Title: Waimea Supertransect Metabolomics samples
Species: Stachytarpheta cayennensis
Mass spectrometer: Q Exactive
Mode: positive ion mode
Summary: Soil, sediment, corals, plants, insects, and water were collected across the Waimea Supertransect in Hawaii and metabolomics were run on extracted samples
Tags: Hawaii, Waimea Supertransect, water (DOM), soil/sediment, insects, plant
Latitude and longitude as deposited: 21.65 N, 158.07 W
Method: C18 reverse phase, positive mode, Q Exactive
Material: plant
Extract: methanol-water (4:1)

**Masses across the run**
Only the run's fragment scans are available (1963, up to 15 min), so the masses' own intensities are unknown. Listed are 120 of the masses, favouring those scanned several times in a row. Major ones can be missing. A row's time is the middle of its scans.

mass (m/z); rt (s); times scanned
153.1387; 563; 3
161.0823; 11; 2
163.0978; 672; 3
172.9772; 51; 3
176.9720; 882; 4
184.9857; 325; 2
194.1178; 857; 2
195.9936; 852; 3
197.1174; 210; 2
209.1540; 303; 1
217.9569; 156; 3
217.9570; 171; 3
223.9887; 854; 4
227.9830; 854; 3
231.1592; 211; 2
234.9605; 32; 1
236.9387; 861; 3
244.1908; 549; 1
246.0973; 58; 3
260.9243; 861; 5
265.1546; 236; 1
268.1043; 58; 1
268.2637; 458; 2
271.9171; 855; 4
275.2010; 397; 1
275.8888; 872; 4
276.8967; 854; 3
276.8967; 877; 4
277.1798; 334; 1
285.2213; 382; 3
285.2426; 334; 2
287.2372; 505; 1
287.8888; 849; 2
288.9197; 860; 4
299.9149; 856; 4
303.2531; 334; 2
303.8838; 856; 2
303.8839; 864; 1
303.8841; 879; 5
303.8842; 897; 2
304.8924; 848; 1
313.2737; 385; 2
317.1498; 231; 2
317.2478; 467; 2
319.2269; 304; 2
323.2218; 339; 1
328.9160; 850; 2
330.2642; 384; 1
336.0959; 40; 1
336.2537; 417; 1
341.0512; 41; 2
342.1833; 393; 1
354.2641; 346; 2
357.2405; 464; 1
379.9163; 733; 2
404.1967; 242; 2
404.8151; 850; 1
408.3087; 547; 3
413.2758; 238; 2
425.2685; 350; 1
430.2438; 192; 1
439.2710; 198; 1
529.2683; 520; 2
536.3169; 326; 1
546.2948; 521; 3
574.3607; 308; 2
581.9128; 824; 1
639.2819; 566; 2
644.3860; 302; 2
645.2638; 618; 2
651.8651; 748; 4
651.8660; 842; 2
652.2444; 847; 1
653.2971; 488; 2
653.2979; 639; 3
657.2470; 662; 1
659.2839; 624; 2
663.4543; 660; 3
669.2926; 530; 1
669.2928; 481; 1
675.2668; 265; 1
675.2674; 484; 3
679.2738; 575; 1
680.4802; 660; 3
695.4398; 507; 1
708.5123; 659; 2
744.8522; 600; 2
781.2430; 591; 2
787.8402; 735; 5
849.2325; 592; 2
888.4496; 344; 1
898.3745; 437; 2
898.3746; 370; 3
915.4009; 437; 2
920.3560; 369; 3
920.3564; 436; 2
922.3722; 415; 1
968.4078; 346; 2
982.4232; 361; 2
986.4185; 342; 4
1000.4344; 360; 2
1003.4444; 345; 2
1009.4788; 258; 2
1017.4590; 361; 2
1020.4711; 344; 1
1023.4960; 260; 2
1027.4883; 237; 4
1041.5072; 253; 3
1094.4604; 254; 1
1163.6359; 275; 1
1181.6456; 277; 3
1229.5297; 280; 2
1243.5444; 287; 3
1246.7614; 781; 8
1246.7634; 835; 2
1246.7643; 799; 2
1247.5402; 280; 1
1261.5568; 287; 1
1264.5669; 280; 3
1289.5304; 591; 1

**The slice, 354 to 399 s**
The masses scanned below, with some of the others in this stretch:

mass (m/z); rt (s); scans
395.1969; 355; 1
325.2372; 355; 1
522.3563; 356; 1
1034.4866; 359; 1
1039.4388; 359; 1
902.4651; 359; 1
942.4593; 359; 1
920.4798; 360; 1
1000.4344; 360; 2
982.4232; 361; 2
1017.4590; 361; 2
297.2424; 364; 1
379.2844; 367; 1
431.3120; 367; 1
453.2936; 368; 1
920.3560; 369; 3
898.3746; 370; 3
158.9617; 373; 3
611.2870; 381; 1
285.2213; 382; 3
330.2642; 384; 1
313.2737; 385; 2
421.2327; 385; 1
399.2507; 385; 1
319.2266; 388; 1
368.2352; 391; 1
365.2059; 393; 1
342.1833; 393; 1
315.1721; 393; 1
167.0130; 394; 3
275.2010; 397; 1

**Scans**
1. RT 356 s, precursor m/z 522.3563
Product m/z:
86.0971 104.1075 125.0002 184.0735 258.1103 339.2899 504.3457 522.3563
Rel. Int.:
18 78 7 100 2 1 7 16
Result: Assigned product ions: 504.3457 C26H51NO6P+, 184.0735 C5H15NO4P+, 104.1075 C5H14NO+, 86.0971 C5H12N+. [M+H]+ of LPC 18:1, C26H52NO7P (rule-based lipid annotation).

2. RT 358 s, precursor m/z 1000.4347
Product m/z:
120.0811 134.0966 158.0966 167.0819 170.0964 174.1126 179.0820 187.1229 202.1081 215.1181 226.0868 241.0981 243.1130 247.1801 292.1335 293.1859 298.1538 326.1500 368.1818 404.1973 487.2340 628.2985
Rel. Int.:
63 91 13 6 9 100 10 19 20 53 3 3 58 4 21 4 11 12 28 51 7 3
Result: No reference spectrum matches. Formula: undetermined.

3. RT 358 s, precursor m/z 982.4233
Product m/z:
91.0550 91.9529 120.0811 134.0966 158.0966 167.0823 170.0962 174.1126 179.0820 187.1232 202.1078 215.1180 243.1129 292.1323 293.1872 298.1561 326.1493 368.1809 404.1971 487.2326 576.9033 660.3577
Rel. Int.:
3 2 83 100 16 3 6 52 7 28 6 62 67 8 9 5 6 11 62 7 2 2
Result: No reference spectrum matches. Formula: undetermined.

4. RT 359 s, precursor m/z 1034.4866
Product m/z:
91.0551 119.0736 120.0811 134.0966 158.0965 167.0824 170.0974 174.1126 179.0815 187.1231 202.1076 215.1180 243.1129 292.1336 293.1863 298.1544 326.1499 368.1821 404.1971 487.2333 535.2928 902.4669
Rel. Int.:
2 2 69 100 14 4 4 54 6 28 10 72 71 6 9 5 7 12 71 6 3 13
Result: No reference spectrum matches. Formula: undetermined.

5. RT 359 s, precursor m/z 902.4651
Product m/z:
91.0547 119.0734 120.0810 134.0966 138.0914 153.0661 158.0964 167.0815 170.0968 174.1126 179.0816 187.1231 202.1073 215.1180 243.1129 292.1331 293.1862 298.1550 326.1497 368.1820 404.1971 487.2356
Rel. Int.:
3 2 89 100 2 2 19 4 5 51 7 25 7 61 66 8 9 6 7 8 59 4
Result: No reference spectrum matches. Formula: undetermined.

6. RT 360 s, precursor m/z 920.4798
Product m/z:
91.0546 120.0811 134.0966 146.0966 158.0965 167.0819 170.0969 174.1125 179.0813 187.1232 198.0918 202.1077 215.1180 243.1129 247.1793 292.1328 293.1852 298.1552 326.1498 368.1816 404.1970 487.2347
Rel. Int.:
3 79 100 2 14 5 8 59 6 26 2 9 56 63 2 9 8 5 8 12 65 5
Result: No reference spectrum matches. Formula: undetermined.

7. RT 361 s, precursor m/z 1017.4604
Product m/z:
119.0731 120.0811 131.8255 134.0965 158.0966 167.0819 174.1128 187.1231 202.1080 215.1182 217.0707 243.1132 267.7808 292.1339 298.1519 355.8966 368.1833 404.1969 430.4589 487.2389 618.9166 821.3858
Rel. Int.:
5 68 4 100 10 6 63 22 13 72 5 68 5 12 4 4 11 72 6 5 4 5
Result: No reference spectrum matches. Formula: undetermined.

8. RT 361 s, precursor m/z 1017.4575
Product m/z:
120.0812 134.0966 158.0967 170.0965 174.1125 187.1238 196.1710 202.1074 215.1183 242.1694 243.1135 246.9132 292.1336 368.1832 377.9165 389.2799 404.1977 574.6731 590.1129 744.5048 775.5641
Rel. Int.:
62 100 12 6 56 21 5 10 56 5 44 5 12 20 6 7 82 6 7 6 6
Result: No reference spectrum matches. Formula: undetermined.

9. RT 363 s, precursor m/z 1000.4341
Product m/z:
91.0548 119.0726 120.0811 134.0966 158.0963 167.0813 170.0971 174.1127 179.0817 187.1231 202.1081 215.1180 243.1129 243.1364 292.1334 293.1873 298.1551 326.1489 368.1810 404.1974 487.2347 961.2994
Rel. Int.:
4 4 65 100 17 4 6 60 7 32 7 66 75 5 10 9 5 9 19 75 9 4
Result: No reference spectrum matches. Formula: undetermined.

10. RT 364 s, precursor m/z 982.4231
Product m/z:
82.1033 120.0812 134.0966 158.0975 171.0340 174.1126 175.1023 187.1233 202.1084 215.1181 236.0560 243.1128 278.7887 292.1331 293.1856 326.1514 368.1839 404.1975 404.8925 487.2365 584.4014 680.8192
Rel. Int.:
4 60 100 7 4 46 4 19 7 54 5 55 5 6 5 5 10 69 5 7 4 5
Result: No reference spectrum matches. Formula: undetermined.

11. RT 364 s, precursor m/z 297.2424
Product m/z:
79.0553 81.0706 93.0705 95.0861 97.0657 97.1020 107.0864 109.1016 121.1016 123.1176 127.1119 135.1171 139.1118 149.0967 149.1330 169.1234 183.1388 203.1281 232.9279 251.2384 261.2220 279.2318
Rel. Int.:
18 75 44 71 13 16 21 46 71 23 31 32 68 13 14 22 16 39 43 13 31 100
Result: Assigned ions: 279.2318 C18H31O2+, 81.0706 C6H9+. The ion is C18H33O3+.

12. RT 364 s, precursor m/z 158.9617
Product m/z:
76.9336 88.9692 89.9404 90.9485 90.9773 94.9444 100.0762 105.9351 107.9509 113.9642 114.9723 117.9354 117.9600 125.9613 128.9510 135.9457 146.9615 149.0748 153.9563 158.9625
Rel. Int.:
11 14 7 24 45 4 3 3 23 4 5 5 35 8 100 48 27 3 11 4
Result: Reads as salt cluster ion.

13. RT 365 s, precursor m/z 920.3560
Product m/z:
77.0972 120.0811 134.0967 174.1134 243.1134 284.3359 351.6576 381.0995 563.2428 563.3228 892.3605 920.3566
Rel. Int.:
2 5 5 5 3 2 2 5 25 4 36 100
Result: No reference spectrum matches. Formula: undetermined.

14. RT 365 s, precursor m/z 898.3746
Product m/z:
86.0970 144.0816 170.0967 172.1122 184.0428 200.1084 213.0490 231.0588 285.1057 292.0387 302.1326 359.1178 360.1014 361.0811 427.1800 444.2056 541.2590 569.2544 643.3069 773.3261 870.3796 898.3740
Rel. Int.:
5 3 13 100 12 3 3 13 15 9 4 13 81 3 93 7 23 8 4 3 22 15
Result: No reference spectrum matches. Formula: undetermined.

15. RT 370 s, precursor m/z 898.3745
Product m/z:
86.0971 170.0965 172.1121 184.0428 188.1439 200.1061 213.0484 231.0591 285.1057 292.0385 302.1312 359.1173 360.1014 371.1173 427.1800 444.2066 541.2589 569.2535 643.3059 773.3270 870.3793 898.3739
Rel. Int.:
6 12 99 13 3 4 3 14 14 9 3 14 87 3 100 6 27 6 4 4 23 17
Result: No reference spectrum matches. Formula: undetermined.

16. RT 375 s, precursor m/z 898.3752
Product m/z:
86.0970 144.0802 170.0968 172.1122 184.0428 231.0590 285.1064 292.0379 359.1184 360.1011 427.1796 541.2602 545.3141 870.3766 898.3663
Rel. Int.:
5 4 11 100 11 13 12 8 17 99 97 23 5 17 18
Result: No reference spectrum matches. Formula: undetermined.

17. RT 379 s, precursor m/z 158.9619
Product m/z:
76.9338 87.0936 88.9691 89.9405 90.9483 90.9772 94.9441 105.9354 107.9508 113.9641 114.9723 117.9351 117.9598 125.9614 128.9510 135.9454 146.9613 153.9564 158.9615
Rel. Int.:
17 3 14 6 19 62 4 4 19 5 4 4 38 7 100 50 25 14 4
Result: Reads as salt cluster ion.

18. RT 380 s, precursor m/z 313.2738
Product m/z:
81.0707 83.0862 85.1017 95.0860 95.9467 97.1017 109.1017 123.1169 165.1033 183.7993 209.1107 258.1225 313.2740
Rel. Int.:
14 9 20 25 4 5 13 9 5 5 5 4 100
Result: Assigned product ions: 123.1169 C9H15+, 109.1017 C8H13+, 95.0860 C7H11+, 85.1017 C6H13+, 83.0862 C6H11+, 81.0707 C6H9+. The ion is C19H37O3+. Likely class: Glycerolipids.

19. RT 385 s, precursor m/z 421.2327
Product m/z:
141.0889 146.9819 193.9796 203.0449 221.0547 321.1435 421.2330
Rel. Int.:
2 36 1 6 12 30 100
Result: Assigned product ions: 203.0449 C6H13NaO4P+, 146.9819 C2H5NaO4P+, 141.0889 C6H14NaO2+. Likely formula C18H39O7P ([M+Na]+, ion C18H39NaO7P+). Likely class: Organic phosphoric acids and derivatives.
Chance of each structure for C18H39O7P [M+Na]+: Tri(butoxyethyl)phosphate, CCCCOCCOP(=O)(OCCOCCCC)OCCOCCCC: 17% | not listed: 83%

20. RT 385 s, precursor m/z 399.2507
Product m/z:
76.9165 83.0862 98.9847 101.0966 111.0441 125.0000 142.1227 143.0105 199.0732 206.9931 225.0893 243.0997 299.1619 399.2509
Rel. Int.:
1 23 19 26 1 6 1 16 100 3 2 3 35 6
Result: Appears at about the same time as scan 19, and the two masses fit one molecule, C18H39O7P, as [M+Na]+ there and [M+H]+ here. Fragments: 299.1619 C12H28O6P+, 199.0732 C6H16O5P+. C18H39O7P, seen as [M+H]+. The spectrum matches Tri(butoxyethyl)phosphate, C(C)CCOCCOP(=O)(OCCOCCCC)OCCOCCCC (MSI level 2).

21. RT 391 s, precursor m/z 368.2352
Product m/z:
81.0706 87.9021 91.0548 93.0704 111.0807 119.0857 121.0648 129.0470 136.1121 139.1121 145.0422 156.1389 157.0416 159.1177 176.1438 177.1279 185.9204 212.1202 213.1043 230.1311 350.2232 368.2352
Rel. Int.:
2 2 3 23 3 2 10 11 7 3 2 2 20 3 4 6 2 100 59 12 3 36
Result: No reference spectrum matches. Candidate ion formulas, none certain: C20H35NO3P+ 0.38.

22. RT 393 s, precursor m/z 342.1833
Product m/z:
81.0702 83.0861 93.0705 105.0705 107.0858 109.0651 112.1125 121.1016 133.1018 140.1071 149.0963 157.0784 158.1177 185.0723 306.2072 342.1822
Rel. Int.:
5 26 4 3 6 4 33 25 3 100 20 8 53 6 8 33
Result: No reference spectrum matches. Candidate ion formulas, none certain: C17H29NO4P+ 0.15.

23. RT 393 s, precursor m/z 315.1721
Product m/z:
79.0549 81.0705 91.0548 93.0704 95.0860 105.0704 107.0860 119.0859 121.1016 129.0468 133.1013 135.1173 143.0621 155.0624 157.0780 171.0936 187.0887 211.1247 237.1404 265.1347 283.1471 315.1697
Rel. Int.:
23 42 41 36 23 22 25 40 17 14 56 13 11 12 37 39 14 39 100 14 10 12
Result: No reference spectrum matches. Candidate ion formulas, none certain: C16H28O4P+ 0.23. Mass differences fit CH4O to 283.1471.

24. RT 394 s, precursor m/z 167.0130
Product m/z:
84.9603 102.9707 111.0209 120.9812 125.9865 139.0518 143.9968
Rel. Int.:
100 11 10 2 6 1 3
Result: Reads as inorganic or metal-containing ion.

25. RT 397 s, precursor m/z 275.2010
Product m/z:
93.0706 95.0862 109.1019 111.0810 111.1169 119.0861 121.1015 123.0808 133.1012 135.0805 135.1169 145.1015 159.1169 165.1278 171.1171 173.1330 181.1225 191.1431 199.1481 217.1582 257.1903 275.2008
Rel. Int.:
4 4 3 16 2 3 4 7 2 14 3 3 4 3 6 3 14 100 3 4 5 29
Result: Assigned product ions: 191.1431 C13H19O+, 135.0805 C9H11O+, 111.0810 C7H11O+. The ion is C18H27O2+.

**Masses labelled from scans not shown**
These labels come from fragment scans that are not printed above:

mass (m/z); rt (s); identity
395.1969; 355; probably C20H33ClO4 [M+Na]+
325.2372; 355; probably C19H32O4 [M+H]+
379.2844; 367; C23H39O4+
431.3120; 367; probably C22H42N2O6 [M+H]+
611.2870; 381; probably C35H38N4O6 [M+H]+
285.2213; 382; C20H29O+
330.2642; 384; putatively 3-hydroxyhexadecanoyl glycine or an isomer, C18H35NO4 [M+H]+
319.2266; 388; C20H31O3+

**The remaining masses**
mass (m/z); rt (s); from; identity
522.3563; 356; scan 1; LPC 18:1, C26H52NO7P [M+H]+
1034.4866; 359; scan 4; not assigned
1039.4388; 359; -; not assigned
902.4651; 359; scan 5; not assigned
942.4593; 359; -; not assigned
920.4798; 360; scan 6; not assigned
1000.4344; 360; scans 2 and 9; not assigned
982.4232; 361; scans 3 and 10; not assigned
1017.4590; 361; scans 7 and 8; not assigned
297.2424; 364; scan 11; C18H33O3+
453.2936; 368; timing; probably [M+Na]+ of the molecule that gives 431.3120 (C22H42N2O6)
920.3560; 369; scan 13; not assigned
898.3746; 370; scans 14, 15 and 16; not assigned
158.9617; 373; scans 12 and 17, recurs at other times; probably a salt cluster ion (perhaps background, or a peak's tail)
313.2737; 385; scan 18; C19H37O3+
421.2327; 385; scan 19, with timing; probably [M+Na]+ of the molecule that gives 399.2507 (putatively Tri(butoxyethyl)phosphate), usually a lab contaminant
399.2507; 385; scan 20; putatively Tri(butoxyethyl)phosphate, C18H39O7P [M+H]+, usually a lab contaminant
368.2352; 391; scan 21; not assigned
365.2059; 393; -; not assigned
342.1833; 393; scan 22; not assigned
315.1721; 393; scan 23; not assigned
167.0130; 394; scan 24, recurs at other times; probably an inorganic or metal-containing ion (perhaps background, or a peak's tail)
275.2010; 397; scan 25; C18H27O2+

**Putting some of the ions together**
- At 367 s, 2 masses probably come from one molecule, C22H42N2O6: 431.3120 [M+H]+ and 453.2936 [M+Na]+.
- At 385 s, 2 masses probably come from one molecule, putatively Tri(butoxyethyl)phosphate (C18H39O7P), usually a lab contaminant: 399.2507 [M+H]+ and 421.2327 [M+Na]+.